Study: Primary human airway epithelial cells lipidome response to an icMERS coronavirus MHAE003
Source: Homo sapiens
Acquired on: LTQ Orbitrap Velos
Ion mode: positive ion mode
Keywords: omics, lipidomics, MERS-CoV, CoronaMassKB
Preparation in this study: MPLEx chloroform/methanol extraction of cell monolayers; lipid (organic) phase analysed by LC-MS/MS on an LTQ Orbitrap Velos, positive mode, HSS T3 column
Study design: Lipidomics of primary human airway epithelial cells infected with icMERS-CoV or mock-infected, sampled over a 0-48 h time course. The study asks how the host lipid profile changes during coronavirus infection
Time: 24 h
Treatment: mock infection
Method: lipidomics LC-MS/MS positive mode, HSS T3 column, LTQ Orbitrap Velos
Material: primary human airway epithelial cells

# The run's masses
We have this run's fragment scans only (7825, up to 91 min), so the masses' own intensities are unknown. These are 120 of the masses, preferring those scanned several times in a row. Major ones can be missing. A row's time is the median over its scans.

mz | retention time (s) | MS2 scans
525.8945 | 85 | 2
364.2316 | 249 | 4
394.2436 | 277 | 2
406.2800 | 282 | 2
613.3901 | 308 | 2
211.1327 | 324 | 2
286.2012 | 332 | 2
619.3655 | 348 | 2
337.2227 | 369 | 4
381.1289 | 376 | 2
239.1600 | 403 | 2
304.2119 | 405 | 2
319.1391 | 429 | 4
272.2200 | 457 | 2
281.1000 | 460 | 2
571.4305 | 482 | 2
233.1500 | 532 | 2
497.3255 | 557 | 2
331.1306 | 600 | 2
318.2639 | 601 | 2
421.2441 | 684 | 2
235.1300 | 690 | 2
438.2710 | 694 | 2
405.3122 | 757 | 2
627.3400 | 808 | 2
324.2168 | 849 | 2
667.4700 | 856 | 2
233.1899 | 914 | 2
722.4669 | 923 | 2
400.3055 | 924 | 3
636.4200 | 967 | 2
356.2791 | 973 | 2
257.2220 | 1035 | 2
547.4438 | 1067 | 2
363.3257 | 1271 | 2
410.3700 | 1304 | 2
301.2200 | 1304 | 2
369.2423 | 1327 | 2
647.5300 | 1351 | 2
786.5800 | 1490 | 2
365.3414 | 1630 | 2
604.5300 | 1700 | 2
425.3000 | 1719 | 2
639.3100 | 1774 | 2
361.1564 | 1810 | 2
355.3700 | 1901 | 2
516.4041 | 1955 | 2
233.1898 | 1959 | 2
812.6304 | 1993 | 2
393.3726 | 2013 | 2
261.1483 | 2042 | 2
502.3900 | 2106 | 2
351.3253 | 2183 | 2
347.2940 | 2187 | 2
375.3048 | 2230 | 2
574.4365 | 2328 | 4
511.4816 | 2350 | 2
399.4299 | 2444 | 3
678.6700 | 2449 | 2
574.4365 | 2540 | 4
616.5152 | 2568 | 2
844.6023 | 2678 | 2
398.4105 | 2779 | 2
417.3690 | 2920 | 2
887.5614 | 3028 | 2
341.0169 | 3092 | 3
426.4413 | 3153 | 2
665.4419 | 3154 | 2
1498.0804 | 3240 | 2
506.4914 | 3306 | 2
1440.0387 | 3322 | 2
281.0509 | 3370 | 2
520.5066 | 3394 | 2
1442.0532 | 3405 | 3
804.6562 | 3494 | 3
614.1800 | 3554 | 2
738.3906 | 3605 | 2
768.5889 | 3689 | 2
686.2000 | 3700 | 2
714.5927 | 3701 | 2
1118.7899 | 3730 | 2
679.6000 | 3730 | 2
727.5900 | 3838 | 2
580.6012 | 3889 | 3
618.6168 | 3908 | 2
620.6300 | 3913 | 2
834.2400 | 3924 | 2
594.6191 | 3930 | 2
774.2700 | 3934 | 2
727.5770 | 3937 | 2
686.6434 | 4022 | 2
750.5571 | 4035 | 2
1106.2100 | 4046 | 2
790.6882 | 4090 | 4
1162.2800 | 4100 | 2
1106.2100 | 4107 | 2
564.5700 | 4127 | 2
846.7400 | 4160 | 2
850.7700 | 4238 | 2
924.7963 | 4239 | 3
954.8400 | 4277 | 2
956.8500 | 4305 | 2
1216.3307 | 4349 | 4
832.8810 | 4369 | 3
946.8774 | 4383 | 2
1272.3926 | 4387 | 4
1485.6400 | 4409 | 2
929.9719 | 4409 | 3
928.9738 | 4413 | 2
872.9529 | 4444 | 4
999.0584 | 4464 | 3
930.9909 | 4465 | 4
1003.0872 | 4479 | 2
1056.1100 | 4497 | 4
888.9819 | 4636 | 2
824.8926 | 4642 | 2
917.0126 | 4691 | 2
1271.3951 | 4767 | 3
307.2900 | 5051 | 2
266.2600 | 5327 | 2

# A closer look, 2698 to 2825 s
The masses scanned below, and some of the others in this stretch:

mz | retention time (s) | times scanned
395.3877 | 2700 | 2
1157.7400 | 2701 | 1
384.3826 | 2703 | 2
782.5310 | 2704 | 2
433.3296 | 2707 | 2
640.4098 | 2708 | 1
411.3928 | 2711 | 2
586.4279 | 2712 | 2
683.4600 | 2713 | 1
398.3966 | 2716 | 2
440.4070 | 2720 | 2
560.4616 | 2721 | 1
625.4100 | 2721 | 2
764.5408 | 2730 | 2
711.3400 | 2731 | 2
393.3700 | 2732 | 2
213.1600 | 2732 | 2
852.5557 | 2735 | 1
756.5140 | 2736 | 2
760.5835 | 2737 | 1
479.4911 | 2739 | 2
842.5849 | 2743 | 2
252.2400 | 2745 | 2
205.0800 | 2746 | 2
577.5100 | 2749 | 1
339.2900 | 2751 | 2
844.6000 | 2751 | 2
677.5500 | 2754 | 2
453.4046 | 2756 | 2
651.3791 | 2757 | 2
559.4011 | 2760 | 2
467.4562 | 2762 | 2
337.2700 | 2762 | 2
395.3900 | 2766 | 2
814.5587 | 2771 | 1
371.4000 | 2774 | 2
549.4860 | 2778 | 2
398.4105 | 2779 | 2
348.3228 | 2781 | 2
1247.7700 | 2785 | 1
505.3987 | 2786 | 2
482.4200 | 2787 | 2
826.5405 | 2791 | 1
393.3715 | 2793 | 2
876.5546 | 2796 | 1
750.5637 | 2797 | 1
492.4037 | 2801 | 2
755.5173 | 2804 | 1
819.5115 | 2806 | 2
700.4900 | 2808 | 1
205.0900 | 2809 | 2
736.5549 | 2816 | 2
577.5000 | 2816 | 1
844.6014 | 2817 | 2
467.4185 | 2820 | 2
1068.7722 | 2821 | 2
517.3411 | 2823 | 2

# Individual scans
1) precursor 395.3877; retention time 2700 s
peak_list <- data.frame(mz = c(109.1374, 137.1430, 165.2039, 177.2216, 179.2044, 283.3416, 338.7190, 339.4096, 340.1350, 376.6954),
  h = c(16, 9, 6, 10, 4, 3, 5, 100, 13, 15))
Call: The ion is C26H51O2+. A better scan would help confirm this. Some main peaks are unassigned, so the spectrum may be mixed.

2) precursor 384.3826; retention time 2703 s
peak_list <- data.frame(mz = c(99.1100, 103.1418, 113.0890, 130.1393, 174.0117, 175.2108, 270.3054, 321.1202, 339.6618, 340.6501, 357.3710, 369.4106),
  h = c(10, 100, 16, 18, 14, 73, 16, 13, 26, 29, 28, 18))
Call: The ion is C24H50NO2+. Some main peaks are unassigned, so the spectrum may be mixed.

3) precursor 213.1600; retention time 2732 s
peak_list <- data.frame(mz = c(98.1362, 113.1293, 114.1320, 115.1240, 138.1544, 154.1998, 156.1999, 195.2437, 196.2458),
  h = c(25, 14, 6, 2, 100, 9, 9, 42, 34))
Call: The ion is C11H21N2O2+. A better scan would help confirm this. Some main peaks are unassigned, so the spectrum may be mixed.

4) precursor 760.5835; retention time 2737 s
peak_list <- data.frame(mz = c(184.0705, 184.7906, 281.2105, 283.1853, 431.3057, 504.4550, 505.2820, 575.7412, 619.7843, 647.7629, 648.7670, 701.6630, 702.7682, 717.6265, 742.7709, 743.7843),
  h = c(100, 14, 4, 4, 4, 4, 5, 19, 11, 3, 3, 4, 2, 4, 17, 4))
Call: The ion is C42H83NO8P+.

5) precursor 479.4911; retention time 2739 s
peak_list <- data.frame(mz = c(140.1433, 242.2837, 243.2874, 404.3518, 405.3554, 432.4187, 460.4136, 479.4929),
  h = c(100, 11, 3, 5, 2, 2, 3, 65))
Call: Low-mass fragments fit 140.1433 C9H18N+. Ranked ion formulas (unconfirmed): C31H63N2O+, score 0.31. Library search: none.

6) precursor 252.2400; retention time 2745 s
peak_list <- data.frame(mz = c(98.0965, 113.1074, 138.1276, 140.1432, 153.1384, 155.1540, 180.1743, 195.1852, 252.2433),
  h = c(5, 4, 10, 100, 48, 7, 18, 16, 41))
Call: C15H30N3+; most likely C15H29N3 as [M+H]+. No structure assigned. Confidence 0.76.
Annotated peaks:
m/z 252.2433 precursor
m/z 195.1852 C12H23N2+ (C3H7N lost)
m/z 180.1743 C12H22N+ (C3H8N2 lost)
m/z 155.1540 C9H19N2+ (C6H11N lost)
m/z 153.1384 C9H17N2+ (C6H13N lost)
m/z 140.1432 C9H18N+
m/z 138.1276 C9H16N+
m/z 98.0965 C6H12N+

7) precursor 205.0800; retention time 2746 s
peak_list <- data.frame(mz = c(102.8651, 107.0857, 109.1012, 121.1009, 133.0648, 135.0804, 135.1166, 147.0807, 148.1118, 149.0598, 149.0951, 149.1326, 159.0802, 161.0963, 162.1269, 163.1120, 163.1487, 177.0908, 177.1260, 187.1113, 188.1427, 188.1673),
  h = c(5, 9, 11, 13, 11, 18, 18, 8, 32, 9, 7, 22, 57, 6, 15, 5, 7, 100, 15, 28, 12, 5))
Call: No formula scored well. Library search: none.

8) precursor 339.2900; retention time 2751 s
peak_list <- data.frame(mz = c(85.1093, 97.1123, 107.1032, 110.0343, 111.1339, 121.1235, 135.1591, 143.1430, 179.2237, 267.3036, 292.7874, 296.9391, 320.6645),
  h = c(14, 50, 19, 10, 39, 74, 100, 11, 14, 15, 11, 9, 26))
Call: The ion is C21H39O3+. A better scan would help confirm this. Some main peaks are unassigned, so the spectrum may be mixed.

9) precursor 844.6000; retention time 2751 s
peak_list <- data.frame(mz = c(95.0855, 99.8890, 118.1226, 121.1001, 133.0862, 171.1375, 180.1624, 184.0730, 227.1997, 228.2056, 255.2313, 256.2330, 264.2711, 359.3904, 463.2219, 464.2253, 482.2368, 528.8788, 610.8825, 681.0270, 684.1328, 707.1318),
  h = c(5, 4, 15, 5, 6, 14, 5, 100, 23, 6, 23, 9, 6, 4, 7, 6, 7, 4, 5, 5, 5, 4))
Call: Tentative composition C46H87NO10P+. Confidence 0.51.
Annotated peaks:
m/z 463.2219 C25H36O6P+
m/z 255.2313 C16H31O2+
m/z 227.1997 C14H27O2+
m/z 184.0730 C5H15NO4P+
m/z 171.1375 C10H19O2+
m/z 121.1001 C9H13+
m/z 118.1226 C6H16NO+
m/z 95.0855 C7H11+

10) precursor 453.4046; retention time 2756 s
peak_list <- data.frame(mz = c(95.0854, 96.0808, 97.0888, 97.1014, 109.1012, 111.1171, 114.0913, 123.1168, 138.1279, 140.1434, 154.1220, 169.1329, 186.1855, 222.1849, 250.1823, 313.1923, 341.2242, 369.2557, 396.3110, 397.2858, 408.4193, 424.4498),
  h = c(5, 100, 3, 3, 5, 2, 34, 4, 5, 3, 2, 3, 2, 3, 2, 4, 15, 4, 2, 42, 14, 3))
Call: Low-mass fragments fit 96.0808 C6H10N+, 95.0854 C7H11+. No formula scored well. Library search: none.

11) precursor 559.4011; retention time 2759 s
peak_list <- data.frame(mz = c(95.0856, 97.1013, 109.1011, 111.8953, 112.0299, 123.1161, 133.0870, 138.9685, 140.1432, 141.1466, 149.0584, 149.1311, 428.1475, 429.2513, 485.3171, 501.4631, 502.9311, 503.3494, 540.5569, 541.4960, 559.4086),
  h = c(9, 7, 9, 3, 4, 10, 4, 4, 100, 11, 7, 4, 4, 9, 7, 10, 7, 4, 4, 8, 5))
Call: Low-mass fragments fit 140.1432 C9H18N+, 123.1161 C9H15+, 109.1011 C8H13+, 97.1013 C7H13+, 95.0856 C7H11+. No formula scored well. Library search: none.

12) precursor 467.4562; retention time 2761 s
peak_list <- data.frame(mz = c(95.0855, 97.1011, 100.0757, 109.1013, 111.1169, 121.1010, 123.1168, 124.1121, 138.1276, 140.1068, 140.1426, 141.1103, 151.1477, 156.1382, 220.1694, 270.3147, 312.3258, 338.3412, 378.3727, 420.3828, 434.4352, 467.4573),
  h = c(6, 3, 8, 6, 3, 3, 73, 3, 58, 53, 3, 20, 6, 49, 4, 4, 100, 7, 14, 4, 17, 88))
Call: C29H59N2O2+; most likely C29H58N2O2 as [M+H]+. No structure assigned. Confidence 0.88.
Candidates for C29H58N2O2 [M+H]+, with the chance of each:
CCCCCCCCCCCCCCCCCCCC(=O)NC1CC(C)(C)N(O)C(C)(C)C1 (in silico), p=20%
other, p=80%
Annotated peaks:
m/z 467.4573 precursor
m/z 378.3727 C25H48NO+ (C4H11NO lost)
m/z 338.3412 C22H44NO+
m/z 312.3258 C20H42NO+
m/z 156.1382 C9H18NO+
m/z 151.1477 C11H19+
m/z 140.1068 C8H14NO+
m/z 138.1276 C9H16N+
m/z 123.1168 C9H15+
m/z 109.1013 C8H13+
m/z 100.0757 C5H10NO+
m/z 95.0855 C7H11+

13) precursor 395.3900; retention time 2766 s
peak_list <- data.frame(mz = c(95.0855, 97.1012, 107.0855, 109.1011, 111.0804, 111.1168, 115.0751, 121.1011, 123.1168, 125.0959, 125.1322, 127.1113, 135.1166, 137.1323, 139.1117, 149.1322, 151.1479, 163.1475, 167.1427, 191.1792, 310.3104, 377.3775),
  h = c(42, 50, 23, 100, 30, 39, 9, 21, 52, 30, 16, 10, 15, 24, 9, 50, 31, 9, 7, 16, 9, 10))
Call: C26H51O2+; most likely C26H50O2 as [M+H]+. No structure assigned. Confidence 0.77.
Annotated peaks:
m/z 377.3775 C26H49O+ (H2O lost)
m/z 191.1792 C14H23+
m/z 167.1427 C11H19O+
m/z 163.1475 C12H19+
m/z 151.1479 C11H19+
m/z 149.1322 C11H17+
m/z 139.1117 C9H15O+
m/z 137.1323 C10H17+
m/z 135.1166 C10H15+
m/z 127.1113 C8H15O+
m/z 125.1322 C9H17+
m/z 125.0959 C8H13O+
m/z 123.1168 C9H15+
m/z 121.1011 C9H13+
m/z 115.0751 C6H11O2+
m/z 111.1168 C8H15+
m/z 111.0804 C7H11O+
m/z 109.1011 C8H13+
m/z 107.0855 C8H11+
m/z 97.1012 C7H13+
m/z 95.0855 C7H11+

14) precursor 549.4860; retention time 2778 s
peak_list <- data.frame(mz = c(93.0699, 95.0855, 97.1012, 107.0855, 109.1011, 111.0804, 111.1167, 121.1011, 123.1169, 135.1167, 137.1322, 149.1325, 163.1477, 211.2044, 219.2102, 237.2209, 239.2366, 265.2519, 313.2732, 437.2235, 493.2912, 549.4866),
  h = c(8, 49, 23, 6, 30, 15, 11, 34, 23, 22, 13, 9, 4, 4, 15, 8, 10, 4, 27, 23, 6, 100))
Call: C35H65O4+; most likely C35H66O5 as [M+H-H2O]+. No structure assigned. Confidence 0.90. Likely class: Glycerolipids.
Annotated peaks:
m/z 549.4866 precursor
m/z 313.2732 C19H37O3+
m/z 265.2519 C18H33O+
m/z 239.2366 C16H31O+
m/z 237.2209 C16H29O+
m/z 219.2102 C16H27+
m/z 211.2044 C14H27O+
m/z 163.1477 C12H19+
m/z 149.1325 C11H17+
m/z 137.1322 C10H17+
m/z 135.1167 C10H15+
m/z 123.1169 C9H15+
m/z 121.1011 C9H13+
m/z 111.1167 C8H15+
m/z 111.0804 C7H11O+
m/z 109.1011 C8H13+
m/z 107.0855 C8H11+
m/z 97.1012 C7H13+
m/z 95.0855 C7H11+
m/z 93.0699 C7H9+

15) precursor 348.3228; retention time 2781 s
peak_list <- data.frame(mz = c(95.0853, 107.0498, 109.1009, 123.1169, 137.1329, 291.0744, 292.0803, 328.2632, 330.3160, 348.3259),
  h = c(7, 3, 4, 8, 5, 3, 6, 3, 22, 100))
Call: Tentative composition C23H42NO+. Confidence 0.51.
Annotated peaks:
m/z 348.3259 precursor
m/z 330.3160 C23H40N+ (H2O lost)
m/z 137.1329 C10H17+
m/z 123.1169 C9H15+
m/z 109.1009 C8H13+
m/z 107.0498 C7H7O+
m/z 95.0853 C7H11+

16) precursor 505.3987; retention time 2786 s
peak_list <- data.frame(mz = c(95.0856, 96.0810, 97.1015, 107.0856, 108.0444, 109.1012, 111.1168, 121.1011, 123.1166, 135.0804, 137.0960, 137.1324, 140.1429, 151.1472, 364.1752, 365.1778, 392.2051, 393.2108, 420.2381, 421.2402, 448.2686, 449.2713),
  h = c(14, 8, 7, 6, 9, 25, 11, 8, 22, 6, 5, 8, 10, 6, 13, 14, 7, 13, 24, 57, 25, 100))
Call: Low-mass fragments fit 140.1429 C9H18N+, 137.1324 C10H17+, 123.1166 C9H15+, 121.1011 C9H13+, 111.1168 C8H15+, 109.1012 C8H13+, 107.0856 C8H11+, 97.1015 C7H13+, 96.0810 C6H10N+, 95.0856 C7H11+. No formula scored well. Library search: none.

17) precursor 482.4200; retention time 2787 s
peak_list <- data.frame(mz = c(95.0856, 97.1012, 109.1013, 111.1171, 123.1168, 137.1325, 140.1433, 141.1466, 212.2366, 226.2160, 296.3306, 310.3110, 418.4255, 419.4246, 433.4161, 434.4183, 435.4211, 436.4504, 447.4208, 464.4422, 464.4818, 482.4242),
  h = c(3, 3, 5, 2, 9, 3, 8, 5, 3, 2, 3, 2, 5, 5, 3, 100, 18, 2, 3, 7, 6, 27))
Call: Neutral losses: CH4S to 434.4183. Low-mass fragments fit 140.1433 C9H18N+, 123.1168 C9H15+, 109.1013 C8H13+. No formula scored well. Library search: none.

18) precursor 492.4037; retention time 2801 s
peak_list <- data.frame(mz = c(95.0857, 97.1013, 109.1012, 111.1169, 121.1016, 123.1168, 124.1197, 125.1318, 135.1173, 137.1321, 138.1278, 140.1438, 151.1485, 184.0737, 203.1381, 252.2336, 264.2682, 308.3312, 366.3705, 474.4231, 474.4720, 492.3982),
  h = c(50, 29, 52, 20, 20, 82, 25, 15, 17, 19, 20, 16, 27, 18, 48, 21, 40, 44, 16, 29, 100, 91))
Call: Tentative composition C30H54NO4+. A better scan would help confirm this. Confidence 0.78.
Annotated peaks:
m/z 366.3705 C24H48NO+
m/z 308.3312 C21H42N+
m/z 264.2682 C18H34N+
m/z 252.2336 C16H30NO+
m/z 151.1485 C11H19+
m/z 140.1438 C9H18N+
m/z 138.1278 C9H16N+
m/z 137.1321 C10H17+
m/z 135.1173 C10H15+
m/z 125.1318 C9H17+
m/z 123.1168 C9H15+
m/z 121.1016 C9H13+
m/z 111.1169 C8H15+
m/z 109.1012 C8H13+
m/z 97.1013 C7H13+
m/z 95.0857 C7H11+

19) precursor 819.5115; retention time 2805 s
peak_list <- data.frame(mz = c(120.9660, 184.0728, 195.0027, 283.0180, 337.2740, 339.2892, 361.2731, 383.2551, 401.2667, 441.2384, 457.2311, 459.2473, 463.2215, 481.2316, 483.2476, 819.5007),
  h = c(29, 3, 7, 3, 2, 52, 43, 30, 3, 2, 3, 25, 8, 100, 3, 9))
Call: C44H77NaO10P+; most likely C44H77O10P as [M+Na]+. No structure assigned. Confidence 0.73.
Annotated peaks:
m/z 339.2892 C21H39O3+
m/z 195.0027 C3H9NaO6P+

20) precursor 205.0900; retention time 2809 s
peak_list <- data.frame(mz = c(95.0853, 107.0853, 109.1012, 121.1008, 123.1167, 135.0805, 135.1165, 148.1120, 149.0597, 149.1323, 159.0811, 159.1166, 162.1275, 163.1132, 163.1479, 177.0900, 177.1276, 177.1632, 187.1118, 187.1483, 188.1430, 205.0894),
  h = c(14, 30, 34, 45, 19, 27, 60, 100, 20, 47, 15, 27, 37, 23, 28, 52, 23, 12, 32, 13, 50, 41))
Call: Low-mass fragments fit 159.1166 C12H15+, 123.1167 C9H15+, 109.1012 C8H13+, 95.0853 C7H11+. No formula scored well. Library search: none.

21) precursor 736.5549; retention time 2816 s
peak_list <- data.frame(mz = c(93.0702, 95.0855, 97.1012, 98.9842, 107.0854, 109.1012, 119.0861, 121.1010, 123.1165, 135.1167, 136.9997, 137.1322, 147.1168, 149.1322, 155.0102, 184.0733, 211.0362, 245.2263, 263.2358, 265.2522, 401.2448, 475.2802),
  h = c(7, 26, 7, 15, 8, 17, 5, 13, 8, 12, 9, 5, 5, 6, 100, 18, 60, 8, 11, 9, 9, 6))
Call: Low-mass fragments fit 149.1322 C11H17+, 137.1322 C10H17+, 135.1167 C10H15+, 123.1165 C9H15+, 121.1010 C9H13+, 119.0861 C9H11+, 109.1012 C8H13+, 107.0854 C8H11+, 97.1012 C7H13+, 95.0855 C7H11+, 93.0702 C7H9+. No formula scored well. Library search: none.

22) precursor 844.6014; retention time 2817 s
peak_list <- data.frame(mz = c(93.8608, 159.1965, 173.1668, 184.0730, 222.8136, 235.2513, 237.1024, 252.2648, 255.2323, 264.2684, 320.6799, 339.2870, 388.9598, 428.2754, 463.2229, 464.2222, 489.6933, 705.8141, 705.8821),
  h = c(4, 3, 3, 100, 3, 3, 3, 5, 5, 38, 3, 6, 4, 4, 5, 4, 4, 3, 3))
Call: Probably PS 40:2, C46H86NO10P, as [M+H]+. Confidence 0.89.
Annotated peaks:
m/z 463.2229 C25H36O6P+
m/z 428.2754 C19H43NO7P+
m/z 339.2870 C21H39O3+
m/z 264.2684 C18H34N+
m/z 255.2323 C16H31O2+
m/z 184.0730 C5H15NO4P+

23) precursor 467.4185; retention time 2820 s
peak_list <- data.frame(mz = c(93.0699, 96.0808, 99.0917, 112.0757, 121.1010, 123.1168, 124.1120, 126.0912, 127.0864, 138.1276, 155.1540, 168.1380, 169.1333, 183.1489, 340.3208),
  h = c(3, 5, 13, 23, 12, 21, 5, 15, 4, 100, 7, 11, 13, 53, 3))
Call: C28H55N2O3+; most likely C28H54N2O3 as [M+H]+. No structure assigned. Confidence 0.86. Likely class: Fatty Acyls.
Annotated peaks:
m/z 183.1489 C10H19N2O+
m/z 169.1333 C9H17N2O+
m/z 168.1380 C10H18NO+
m/z 155.1540 C9H19N2+
m/z 138.1276 C9H16N+
m/z 126.0912 C7H12NO+
m/z 124.1120 C8H14N+
m/z 123.1168 C9H15+
m/z 121.1010 C9H13+
m/z 112.0757 C6H10NO+
m/z 99.0917 C5H11N2+
m/z 96.0808 C6H10N+

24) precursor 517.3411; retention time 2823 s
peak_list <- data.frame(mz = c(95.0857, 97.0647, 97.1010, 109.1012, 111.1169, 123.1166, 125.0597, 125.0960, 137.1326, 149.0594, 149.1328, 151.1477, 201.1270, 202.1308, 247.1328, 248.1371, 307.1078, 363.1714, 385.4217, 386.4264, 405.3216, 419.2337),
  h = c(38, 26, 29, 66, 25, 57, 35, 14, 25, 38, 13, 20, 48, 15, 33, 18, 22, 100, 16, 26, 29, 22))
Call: Low-mass fragments fit 151.1477 C11H19+, 149.1328 C11H17+, 137.1326 C10H17+, 123.1166 C9H15+, 111.1169 C8H15+, 109.1012 C8H13+, 97.1010 C7H13+, 95.0857 C7H11+. Ranked ion formulas (unconfirmed): C33H45N2O3+, score 0.11. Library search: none.

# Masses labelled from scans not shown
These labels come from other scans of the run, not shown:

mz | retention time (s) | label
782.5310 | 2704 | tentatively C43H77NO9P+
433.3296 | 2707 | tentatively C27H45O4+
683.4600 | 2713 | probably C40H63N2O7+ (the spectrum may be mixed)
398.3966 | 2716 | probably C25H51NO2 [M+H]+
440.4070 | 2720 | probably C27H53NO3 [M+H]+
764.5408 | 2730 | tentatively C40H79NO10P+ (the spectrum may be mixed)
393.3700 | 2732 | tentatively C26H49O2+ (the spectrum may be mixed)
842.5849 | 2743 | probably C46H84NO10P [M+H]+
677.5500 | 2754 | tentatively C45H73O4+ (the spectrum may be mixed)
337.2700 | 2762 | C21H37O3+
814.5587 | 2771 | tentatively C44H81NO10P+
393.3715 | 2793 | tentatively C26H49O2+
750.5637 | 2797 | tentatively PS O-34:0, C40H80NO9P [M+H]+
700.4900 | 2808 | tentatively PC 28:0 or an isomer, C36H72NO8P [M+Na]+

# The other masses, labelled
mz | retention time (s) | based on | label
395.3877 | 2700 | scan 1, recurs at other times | probably C26H51O2+ (the spectrum may be mixed) (perhaps background, or a peak's tail)
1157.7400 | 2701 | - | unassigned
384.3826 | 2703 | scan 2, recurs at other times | probably C24H50NO2+ (the spectrum may be mixed) (perhaps background, or a peak's tail)
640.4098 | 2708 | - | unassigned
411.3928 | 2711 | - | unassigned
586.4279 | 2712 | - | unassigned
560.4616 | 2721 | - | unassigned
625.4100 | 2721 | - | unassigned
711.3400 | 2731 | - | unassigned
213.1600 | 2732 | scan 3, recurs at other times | probably C11H21N2O2+ (the spectrum may be mixed) (perhaps background, or a peak's tail)
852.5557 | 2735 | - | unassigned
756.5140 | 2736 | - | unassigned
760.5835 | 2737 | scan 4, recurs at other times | probably C42H83NO8P+ (perhaps background, or a peak's tail)
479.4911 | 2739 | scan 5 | unassigned
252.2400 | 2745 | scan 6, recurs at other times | probably C15H29N3 [M+H]+ (perhaps background, or a peak's tail)
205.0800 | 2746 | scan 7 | unassigned
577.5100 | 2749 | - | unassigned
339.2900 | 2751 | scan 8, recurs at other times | probably C21H39O3+ (the spectrum may be mixed) (perhaps background, or a peak's tail)
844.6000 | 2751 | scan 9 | tentatively C46H87NO10P+
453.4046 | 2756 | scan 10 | unassigned
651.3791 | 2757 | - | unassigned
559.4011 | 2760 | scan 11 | unassigned
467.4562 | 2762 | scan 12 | probably C29H58N2O2 [M+H]+
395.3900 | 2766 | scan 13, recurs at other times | probably C26H50O2 [M+H]+ (perhaps background, or a peak's tail)
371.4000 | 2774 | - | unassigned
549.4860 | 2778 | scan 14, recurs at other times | probably C35H66O5 [M+H-H2O]+ (perhaps background, or a peak's tail)
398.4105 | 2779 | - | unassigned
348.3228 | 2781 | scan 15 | tentatively C23H42NO+
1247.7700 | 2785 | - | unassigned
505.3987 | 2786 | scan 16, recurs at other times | unassigned (perhaps background, or a peak's tail)
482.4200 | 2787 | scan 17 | unassigned
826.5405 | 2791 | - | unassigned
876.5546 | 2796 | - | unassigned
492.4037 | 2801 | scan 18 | tentatively C30H54NO4+
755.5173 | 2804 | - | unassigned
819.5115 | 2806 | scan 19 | probably C44H77O10P [M+Na]+
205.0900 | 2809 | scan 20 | unassigned
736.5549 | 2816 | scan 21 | unassigned
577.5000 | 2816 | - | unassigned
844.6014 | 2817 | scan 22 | likely PS 40:2, C46H86NO10P [M+H]+
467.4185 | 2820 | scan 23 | probably C28H54N2O3 [M+H]+
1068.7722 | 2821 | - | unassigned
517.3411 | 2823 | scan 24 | unassigned